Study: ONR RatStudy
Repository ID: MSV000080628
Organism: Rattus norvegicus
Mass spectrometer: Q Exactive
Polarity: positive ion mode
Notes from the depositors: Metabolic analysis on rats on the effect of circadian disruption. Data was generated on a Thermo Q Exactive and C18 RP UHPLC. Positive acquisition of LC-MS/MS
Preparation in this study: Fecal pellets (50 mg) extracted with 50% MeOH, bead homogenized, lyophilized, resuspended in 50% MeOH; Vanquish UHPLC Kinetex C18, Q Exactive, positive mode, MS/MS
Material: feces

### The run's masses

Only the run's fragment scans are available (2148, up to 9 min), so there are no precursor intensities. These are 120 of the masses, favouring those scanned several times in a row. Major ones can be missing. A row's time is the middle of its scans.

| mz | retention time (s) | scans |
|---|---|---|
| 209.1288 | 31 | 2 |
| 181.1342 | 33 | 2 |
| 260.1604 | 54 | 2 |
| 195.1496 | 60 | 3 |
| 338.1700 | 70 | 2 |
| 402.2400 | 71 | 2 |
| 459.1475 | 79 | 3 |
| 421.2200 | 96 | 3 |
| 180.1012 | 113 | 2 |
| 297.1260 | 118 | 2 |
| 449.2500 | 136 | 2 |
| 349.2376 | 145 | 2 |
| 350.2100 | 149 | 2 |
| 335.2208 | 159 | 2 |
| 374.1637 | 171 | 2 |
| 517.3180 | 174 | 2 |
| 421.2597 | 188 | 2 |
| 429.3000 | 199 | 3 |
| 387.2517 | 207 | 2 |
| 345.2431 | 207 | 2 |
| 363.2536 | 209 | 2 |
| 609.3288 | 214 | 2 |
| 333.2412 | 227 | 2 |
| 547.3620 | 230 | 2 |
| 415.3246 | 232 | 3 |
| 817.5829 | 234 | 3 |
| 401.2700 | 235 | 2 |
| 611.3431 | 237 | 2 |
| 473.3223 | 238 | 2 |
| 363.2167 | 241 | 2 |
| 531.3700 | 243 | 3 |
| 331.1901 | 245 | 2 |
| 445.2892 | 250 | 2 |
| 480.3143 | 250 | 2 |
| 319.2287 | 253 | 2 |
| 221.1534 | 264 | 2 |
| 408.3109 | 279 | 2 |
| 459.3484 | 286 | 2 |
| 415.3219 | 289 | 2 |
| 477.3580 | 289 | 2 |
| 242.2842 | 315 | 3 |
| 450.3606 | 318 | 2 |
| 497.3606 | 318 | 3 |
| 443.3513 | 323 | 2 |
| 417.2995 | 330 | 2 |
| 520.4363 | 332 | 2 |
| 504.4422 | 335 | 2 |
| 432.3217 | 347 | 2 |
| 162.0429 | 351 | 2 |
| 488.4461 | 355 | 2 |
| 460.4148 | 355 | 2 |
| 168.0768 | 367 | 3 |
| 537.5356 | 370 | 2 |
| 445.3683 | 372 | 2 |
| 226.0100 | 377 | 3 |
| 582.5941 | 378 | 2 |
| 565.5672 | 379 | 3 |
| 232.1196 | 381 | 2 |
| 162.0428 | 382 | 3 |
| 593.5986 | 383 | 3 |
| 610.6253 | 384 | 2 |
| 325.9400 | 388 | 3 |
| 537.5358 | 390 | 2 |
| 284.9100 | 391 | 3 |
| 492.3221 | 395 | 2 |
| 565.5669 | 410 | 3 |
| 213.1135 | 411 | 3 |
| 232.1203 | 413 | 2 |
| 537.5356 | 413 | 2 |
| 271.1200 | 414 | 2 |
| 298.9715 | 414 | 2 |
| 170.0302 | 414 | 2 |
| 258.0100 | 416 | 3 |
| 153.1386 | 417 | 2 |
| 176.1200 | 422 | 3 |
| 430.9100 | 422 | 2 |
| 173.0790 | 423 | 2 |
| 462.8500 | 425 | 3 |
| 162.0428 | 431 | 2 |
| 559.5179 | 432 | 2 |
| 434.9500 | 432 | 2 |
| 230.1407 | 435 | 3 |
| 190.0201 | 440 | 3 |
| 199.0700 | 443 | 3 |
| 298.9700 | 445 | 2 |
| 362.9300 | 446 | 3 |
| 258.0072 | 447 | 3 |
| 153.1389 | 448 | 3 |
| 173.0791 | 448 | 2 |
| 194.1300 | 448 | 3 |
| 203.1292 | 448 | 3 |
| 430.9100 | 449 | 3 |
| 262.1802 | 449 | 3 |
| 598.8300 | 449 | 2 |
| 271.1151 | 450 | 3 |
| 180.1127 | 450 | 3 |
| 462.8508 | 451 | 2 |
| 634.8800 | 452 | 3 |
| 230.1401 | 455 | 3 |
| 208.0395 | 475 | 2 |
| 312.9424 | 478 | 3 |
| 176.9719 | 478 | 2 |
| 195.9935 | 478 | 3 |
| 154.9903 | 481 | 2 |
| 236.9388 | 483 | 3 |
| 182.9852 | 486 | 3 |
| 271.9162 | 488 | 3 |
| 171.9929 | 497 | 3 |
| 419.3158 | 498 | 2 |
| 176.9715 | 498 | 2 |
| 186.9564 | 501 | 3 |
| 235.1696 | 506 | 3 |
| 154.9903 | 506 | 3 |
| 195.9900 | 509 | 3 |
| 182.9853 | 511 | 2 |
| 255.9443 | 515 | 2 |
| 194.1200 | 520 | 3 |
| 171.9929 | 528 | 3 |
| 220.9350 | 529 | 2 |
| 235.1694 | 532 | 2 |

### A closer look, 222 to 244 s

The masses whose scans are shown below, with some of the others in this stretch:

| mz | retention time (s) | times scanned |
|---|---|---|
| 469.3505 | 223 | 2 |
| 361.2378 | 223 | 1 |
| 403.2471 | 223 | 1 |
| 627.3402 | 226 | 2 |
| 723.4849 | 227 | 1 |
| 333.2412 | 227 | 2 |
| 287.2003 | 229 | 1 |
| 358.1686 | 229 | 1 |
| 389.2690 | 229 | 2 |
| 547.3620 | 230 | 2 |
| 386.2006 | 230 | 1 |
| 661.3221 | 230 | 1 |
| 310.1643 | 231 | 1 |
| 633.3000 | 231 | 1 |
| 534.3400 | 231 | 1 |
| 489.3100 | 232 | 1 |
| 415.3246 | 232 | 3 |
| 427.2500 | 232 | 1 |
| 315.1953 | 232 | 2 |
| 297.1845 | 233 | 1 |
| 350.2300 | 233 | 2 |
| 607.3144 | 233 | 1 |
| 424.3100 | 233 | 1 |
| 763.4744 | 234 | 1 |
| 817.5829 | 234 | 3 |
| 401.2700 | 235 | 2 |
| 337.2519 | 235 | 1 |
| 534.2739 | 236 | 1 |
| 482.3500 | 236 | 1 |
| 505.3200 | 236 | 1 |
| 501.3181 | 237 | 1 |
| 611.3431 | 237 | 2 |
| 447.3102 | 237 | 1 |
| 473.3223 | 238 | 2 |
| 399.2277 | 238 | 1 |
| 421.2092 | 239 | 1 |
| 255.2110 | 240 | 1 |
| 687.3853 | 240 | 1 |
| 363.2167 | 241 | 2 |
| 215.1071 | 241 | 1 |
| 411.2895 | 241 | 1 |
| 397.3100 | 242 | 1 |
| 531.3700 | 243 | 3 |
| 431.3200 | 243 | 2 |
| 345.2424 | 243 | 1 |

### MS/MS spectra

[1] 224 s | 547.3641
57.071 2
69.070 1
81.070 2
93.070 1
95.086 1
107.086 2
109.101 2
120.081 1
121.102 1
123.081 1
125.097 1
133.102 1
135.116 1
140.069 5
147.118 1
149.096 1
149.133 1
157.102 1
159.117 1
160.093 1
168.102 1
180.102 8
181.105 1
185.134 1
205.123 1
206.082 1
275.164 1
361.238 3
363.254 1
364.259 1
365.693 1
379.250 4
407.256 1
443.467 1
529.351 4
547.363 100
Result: Small ions: 159.117 C12H15+, 157.102 C12H13+, 149.133 C11H17+, 149.096 C10H13O+, 147.118 C11H15+, 135.116 C10H15+, 133.102 C10H13+, 125.097 C8H13O+, 123.081 C8H11O+, 121.102 C9H13+, 120.081 C8H10N+, 109.101 C8H13+, 107.086 C8H11+, 95.086 C7H11+, 93.070 C7H9+, 81.070 C6H9+, 69.070 C5H9+, 57.071 C4H9+. Possible markers: 120.081 (phenylalanine immonium). Formula candidates: C33H47N4O3+ 0.31. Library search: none.

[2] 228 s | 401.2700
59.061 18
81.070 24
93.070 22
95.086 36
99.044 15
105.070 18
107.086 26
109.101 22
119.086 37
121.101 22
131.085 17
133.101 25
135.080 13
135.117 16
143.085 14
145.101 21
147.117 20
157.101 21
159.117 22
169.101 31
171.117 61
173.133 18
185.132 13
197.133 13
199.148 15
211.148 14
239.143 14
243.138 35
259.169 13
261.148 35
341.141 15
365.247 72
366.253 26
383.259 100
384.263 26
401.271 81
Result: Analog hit: 9-acetyl-17-hydroxy-10,14-dimethyl-20-oxahexacyclo[11.9.0.0<2,10>.0<4,9>.0<14, 19>.0<19,21>]docosane | CC(=O)C12CCCCC1CC1C3CC4OC45CC(O)CCC5(C)C3CCC12C | [M+H-H2O]+ | delta +31.9898 | +O2. Ion formula C25H37O4+. Treat the relationship as a lead only.
Peaks: 401.271 C25H37O4+ precursor; 383.259 C25H35O3+ (H2O lost); 365.247 C25H33O2+ (2 H2O lost); 259.169 C17H23O2+; 243.138 C16H19O2+; 211.148 C16H19+; 199.148 C15H19+; 197.133 C15H17+; 185.132 C14H17+; 173.133 C13H17+; 171.117 C13H15+; 169.101 C13H13+; 159.117 C12H15+; 157.101 C12H13+; 147.117 C11H15+; 145.101 C11H13+; 143.085 C11H11+; 135.117 C10H15+; 133.101 C10H13+; 131.085 C10H11+; 121.101 C9H13+; 119.086 C9H11+; 109.101 C8H13+; 107.086 C8H11+; 105.070 C8H9+; 99.044 C5H7O2+; 95.086 C7H11+; 93.070 C7H9+; 81.070 C6H9+

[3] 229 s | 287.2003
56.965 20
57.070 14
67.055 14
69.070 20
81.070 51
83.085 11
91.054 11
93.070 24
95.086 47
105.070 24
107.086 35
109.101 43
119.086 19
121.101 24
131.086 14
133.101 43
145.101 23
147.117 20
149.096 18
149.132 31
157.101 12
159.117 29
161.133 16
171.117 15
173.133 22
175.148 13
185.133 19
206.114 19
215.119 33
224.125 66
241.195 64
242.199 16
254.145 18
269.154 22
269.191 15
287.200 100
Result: Ion formula C19H27O2+; adduct and structure open. Confidence 1.00.
Peaks: 287.200 C19H27O2+ precursor; 269.191 C19H25O+ (H2O lost); 241.195 C18H25+ (CH2O2 lost); 185.133 C14H17+; 175.148 C13H19+; 173.133 C13H17+; 171.117 C13H15+; 161.133 C12H17+; 159.117 C12H15+; 157.101 C12H13+; 149.132 C11H17+; 149.096 C10H13O+; 147.117 C11H15+; 145.101 C11H13+; 133.101 C10H13+; 131.086 C10H11+; 121.101 C9H13+; 119.086 C9H11+; 109.101 C8H13+; 107.086 C8H11+; 105.070 C8H9+; 95.086 C7H11+; 93.070 C7H9+; 91.054 C7H7+; 83.085 C6H11+; 81.070 C6H9+; 69.070 C5H9+; 67.055 C5H7+; 57.070 C4H9+

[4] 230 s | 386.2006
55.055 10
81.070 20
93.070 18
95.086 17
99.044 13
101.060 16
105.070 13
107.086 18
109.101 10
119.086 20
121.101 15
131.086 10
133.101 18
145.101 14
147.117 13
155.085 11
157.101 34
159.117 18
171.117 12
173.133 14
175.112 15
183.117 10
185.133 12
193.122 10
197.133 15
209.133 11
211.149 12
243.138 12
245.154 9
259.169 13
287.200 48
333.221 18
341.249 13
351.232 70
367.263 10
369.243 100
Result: Small ions: 173.133 C13H17+, 171.117 C13H15+, 159.117 C12H15+, 157.101 C12H13+, 155.085 C12H11+, 147.117 C11H15+, 145.101 C11H13+, 133.101 C10H13+, 131.086 C10H11+, 121.101 C9H13+, 119.086 C9H11+, 109.101 C8H13+, 107.086 C8H11+, 105.070 C8H9+, 95.086 C7H11+, 93.070 C7H9+, 81.070 C6H9+, 55.055 C4H7+. No confident formula. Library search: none.

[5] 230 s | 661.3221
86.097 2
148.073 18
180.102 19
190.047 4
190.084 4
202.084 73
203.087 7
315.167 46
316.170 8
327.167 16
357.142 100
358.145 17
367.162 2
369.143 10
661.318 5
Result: Likely formula C34H46N4O8 ([M+Na]+, ion C34H46N4NaO8+). Confidence 0.79. Class: Tetrapyrroles and derivatives.
Peaks: 661.318 C34H46N4NaO8+ precursor; 202.084 C10H13NNaO2+; 190.084 C9H13NNaO2+; 190.047 C8H9NNaO3+; 180.102 C10H14NO2+; 148.073 C7H11NNaO+

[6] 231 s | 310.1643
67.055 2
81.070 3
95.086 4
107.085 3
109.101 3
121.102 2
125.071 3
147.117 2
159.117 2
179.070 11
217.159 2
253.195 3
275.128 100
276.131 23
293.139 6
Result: Ion formula probably C16H24NO5+. Confidence 0.60.
Peaks: 293.139 C16H21O5+ (NH3 lost); 275.128 C16H19O4+ (H2O + NH3 lost); 179.070 C10H11O3+

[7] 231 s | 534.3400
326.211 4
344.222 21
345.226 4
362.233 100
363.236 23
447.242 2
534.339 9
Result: Formula candidates: C30H48NO7+ 0.22. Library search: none.

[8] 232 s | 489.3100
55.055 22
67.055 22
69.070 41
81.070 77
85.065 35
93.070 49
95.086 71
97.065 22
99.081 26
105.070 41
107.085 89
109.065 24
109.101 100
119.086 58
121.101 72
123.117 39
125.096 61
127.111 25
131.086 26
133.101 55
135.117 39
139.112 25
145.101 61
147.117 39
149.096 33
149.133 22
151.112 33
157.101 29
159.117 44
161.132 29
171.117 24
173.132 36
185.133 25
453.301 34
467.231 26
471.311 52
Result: Small ions: 173.132 C13H17+, 171.117 C13H15+, 161.132 C12H17+, 159.117 C12H15+, 157.101 C12H13+, 149.133 C11H17+, 147.117 C11H15+, 145.101 C11H13+, 139.112 C9H15O+, 135.117 C10H15+, 133.101 C10H13+, 131.086 C10H11+, 123.117 C9H15+, 121.101 C9H13+, 119.086 C9H11+, 109.101 C8H13+, 107.085 C8H11+, 105.070 C8H9+, 95.086 C7H11+, 93.070 C7H9+, 81.070 C6H9+, 69.070 C5H9+, 67.055 C5H7+, 55.055 C4H7+. No confident formula. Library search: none.

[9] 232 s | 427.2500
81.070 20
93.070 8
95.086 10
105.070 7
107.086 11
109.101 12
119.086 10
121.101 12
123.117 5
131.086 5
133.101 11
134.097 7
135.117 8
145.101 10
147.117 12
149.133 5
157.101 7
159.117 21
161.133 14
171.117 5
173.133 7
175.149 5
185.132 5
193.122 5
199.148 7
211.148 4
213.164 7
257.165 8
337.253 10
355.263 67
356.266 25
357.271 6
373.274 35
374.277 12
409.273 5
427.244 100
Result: Small ions: 173.133 C13H17+, 171.117 C13H15+, 161.133 C12H17+, 159.117 C12H15+, 157.101 C12H13+, 149.133 C11H17+, 147.117 C11H15+, 145.101 C11H13+, 135.117 C10H15+, 134.097 C9H12N+, 133.101 C10H13+, 131.086 C10H11+, 123.117 C9H15+, 121.101 C9H13+, 119.086 C9H11+, 109.101 C8H13+, 107.086 C8H11+, 105.070 C8H9+, 95.086 C7H11+, 93.070 C7H9+, 81.070 C6H9+. No confident formula. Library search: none.

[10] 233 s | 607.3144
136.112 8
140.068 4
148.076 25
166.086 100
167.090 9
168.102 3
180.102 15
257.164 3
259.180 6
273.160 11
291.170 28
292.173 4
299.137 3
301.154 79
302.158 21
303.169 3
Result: Ion formula C33H43N4O7+; adduct and structure open. Confidence 0.97. Class: Tetrapyrroles and derivatives.
Peaks: 301.154 C17H21N2O3+; 291.170 C16H23N2O3+; 273.160 C16H21N2O2+; 259.180 C16H23N2O+; 180.102 C10H14NO2+; 166.086 C9H12NO2+; 148.076 C9H10NO+; 136.112 C9H14N+

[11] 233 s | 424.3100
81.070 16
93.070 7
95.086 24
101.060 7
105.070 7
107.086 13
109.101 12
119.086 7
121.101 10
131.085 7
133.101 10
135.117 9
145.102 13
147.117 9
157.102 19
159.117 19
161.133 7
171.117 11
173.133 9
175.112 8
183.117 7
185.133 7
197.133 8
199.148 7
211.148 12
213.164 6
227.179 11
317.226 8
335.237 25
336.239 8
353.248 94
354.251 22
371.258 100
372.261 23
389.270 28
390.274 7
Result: Small ions: 173.133 C13H17+, 171.117 C13H15+, 161.133 C12H17+, 159.117 C12H15+, 157.102 C12H13+, 147.117 C11H15+, 145.102 C11H13+, 135.117 C10H15+, 133.101 C10H13+, 131.085 C10H11+, 121.101 C9H13+, 119.086 C9H11+, 109.101 C8H13+, 107.086 C8H11+, 105.070 C8H9+, 95.086 C7H11+, 93.070 C7H9+, 81.070 C6H9+. No confident formula. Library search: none.

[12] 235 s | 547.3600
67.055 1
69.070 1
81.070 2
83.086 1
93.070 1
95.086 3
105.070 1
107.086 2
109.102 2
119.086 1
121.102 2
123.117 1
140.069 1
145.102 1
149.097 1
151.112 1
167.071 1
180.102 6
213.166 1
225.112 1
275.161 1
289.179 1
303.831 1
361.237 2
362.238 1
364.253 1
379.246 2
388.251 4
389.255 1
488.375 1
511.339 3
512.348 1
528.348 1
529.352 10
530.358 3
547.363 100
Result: Likely formula C30H52O7 ([M+Na]+, ion C30H52NaO7+). A better scan would help confirm this. Confidence 0.80.
Peaks: 547.363 C30H52NaO7+ precursor; 529.352 C30H50NaO6+ (H2O lost); 379.246 C20H36NaO5+; 275.161 C15H24NaO3+; 225.112 C12H17O4+; 167.071 C9H11O3+; 151.112 C10H15O+; 145.102 C11H13+; 123.117 C9H15+; 121.102 C9H13+; 119.086 C9H11+; 109.102 C8H13+; 107.086 C8H11+; 105.070 C8H9+; 95.086 C7H11+; 93.070 C7H9+; 83.086 C6H11+; 81.070 C6H9+; 69.070 C5H9+; 67.055 C5H7+

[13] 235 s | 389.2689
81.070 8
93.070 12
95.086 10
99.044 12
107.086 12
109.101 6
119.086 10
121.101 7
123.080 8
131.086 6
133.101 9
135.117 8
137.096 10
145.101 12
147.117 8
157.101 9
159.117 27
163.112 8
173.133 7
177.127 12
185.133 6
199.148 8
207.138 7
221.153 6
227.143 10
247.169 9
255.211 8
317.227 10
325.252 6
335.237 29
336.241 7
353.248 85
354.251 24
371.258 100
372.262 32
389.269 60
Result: Ion formula C24H37O4+; adduct and structure open. Confidence 0.97. Class: Steroids and steroid derivatives. A better scan would help confirm this.
Peaks: 389.269 C24H37O4+ precursor; 371.258 C24H35O3+ (H2O lost); 353.248 C24H33O2+ (2 H2O lost); 335.237 C24H31O+ (3 H2O lost); 325.252 C23H33O+ (CH2O2 + H2O lost); 317.227 C24H29+; 255.211 C19H27+; 247.169 C16H23O2+; 227.143 C16H19O+; 221.153 C14H21O2+; 207.138 C13H19O2+; 199.148 C15H19+; 185.133 C14H17+; 177.127 C12H17O+; 173.133 C13H17+; 163.112 C11H15O+; 159.117 C12H15+; 157.101 C12H13+; 147.117 C11H15+; 145.101 C11H13+; 137.096 C9H13O+; 135.117 C10H15+; 133.101 C10H13+; 131.086 C10H11+; 123.080 C8H11O+; 121.101 C9H13+; 119.086 C9H11+; 109.101 C8H13+; 107.086 C8H11+; 99.044 C5H7O2+; 95.086 C7H11+; 93.070 C7H9+; 81.070 C6H9+

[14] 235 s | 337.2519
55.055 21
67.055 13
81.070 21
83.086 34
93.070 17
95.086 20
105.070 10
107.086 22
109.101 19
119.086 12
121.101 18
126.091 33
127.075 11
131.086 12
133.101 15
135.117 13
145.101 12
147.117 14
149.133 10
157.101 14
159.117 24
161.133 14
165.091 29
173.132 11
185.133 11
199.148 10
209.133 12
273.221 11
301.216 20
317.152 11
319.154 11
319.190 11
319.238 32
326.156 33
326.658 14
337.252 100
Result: Ion formula probably C24H33O+. A better scan would help confirm this. Confidence 0.83.
Peaks: 337.252 C24H33O+ precursor; 273.221 C19H29O+ (C5H4 lost); 209.133 C16H17+; 199.148 C15H19+; 185.133 C14H17+; 173.132 C13H17+; 161.133 C12H17+; 159.117 C12H15+; 157.101 C12H13+; 149.133 C11H17+; 147.117 C11H15+; 145.101 C11H13+; 135.117 C10H15+; 133.101 C10H13+; 131.086 C10H11+; 121.101 C9H13+; 119.086 C9H11+; 109.101 C8H13+; 107.086 C8H11+; 105.070 C8H9+; 95.086 C7H11+; 93.070 C7H9+; 83.086 C6H11+; 81.070 C6H9+; 67.055 C5H7+; 55.055 C4H7+

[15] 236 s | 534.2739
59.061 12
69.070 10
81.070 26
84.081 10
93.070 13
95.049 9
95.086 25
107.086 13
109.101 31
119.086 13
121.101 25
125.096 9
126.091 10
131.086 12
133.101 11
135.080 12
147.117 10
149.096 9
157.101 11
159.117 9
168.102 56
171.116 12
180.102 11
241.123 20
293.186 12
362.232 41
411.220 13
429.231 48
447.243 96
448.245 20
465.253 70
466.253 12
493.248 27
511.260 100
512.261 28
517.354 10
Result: Small ions: 171.116 C13H15+, 159.117 C12H15+, 157.101 C12H13+, 147.117 C11H15+, 133.101 C10H13+, 131.086 C10H11+, 121.101 C9H13+, 119.086 C9H11+, 109.101 C8H13+, 107.086 C8H11+, 95.086 C7H11+, 93.070 C7H9+, 84.081 C5H10N+, 81.070 C6H9+, 69.070 C5H9+, 59.061 C2H7N2+. No confident formula. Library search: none.

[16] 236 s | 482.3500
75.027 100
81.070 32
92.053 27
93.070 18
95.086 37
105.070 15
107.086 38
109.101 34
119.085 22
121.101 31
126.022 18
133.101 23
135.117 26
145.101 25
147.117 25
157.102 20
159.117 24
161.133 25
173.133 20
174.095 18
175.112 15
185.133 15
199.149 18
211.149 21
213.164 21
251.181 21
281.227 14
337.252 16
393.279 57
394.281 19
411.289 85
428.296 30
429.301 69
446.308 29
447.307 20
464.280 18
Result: Likely formula C27H44O6 ([M+NH4]+, ion C27H48NO6+). Confidence 0.88. Class: Steroids and steroid derivatives.
Peaks: 429.301 C27H41O4+ (2 H2O + NH3 lost); 411.289 C27H39O3+; 393.279 C27H37O2+; 337.252 C24H33O+; 213.164 C16H21+; 211.149 C16H19+; 199.149 C15H19+; 185.133 C14H17+; 175.112 C12H15O+; 173.133 C13H17+; 161.133 C12H17+; 159.117 C12H15+; 157.102 C12H13+; 147.117 C11H15+; 145.101 C11H13+; 135.117 C10H15+; 133.101 C10H13+; 121.101 C9H13+; 119.085 C9H11+; 109.101 C8H13+; 107.086 C8H11+; 105.070 C8H9+; 95.086 C7H11+; 93.070 C7H9+; 81.070 C6H9+

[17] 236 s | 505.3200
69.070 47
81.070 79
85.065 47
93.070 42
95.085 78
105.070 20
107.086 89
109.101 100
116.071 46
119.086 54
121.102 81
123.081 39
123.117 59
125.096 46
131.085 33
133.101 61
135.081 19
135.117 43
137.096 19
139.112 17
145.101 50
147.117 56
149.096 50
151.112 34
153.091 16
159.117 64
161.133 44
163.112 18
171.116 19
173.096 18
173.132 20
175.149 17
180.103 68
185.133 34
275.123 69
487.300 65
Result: Small ions: 173.132 C13H17+, 171.116 C13H15+, 161.133 C12H17+, 159.117 C12H15+, 147.117 C11H15+, 145.101 C11H13+, 135.117 C10H15+, 133.101 C10H13+, 131.085 C10H11+, 123.117 C9H15+, 121.102 C9H13+, 119.086 C9H11+, 116.071 C5H10NO2+, 109.101 C8H13+, 107.086 C8H11+, 105.070 C8H9+, 95.085 C7H11+, 93.070 C7H9+, 85.065 C5H9O+, 81.070 C6H9+, 69.070 C5H9+. No confident formula. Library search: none.

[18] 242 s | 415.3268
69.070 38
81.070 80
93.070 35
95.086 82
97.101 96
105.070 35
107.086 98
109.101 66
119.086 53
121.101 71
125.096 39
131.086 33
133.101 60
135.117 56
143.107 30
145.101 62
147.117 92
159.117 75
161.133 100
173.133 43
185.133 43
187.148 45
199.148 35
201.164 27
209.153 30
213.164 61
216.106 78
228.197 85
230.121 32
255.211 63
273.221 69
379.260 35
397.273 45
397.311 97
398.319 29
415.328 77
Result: Small ions: 173.133 C13H17+, 161.133 C12H17+, 159.117 C12H15+, 147.117 C11H15+, 145.101 C11H13+, 135.117 C10H15+, 133.101 C10H13+, 131.086 C10H11+, 121.101 C9H13+, 119.086 C9H11+, 109.101 C8H13+, 107.086 C8H11+, 105.070 C8H9+, 97.101 C7H13+, 95.086 C7H11+, 93.070 C7H9+, 81.070 C6H9+, 69.070 C5H9+. No confident formula. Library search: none.

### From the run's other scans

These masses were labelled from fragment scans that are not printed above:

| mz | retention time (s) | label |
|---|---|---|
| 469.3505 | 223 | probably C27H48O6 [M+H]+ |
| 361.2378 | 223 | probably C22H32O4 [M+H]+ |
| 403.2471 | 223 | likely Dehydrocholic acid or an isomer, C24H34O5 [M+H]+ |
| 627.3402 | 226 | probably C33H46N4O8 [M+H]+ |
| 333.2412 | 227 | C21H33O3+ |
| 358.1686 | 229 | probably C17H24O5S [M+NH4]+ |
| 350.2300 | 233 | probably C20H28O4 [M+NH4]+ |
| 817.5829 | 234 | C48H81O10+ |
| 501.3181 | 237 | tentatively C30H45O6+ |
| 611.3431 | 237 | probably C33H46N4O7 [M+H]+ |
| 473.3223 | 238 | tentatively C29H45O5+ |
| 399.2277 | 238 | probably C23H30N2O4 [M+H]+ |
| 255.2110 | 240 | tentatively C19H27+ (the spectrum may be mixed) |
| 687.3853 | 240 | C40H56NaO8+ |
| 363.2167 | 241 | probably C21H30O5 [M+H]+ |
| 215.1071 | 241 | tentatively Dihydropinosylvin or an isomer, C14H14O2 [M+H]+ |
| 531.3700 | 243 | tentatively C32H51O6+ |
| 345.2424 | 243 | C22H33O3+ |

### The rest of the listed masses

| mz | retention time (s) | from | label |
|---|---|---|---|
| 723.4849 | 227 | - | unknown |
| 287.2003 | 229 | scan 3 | C19H27O2+ |
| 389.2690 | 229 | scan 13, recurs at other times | probably C24H37O4+ (perhaps background, or a peak's tail) |
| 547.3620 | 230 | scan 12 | probably C30H52O7 [M+Na]+ |
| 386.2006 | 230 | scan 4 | unknown |
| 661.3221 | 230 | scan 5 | probably C34H46N4O8 [M+Na]+ |
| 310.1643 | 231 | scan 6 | tentatively C16H24NO5+ |
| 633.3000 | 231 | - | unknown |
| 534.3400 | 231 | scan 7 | unknown |
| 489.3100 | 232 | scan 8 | unknown |
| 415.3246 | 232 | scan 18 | unknown |
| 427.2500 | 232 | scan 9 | unknown |
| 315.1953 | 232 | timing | probably [M+H-H2O]+ of the molecule that gives 350.2300 (C20H28O4) |
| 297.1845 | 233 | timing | probably [M+H-2H2O]+ of the molecule that gives 350.2300 (C20H28O4) |
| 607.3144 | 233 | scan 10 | C33H43N4O7+ |
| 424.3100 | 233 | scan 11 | unknown |
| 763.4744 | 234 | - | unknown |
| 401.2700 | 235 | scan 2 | C25H37O4+ |
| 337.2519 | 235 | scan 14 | tentatively C24H33O+ |
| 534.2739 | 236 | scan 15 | unknown |
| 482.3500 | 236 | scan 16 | probably C27H44O6 [M+NH4]+ |
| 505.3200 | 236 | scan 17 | unknown |
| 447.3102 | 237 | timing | probably [M+H-H2O]+ of the molecule that gives 482.3500 (C27H44O6) |
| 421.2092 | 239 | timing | probably [M+Na]+ of the molecule that gives 399.2277 (C23H30N2O4) |
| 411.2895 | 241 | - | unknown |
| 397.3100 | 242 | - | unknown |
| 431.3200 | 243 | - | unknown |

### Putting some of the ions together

- At 233 s, 3 masses probably come from one molecule, C20H28O4: 350.2300 [M+NH4]+, 315.1953 [M+H-H2O]+ and 297.1845 [M+H-2H2O]+.
- At 236 s, 2 masses probably come from one molecule, C27H44O6: 482.3500 [M+NH4]+ and 447.3102 [M+H-H2O]+.
- At 238 s, 2 masses probably come from one molecule, C23H30N2O4: 399.2277 [M+H]+ and 421.2092 [M+Na]+.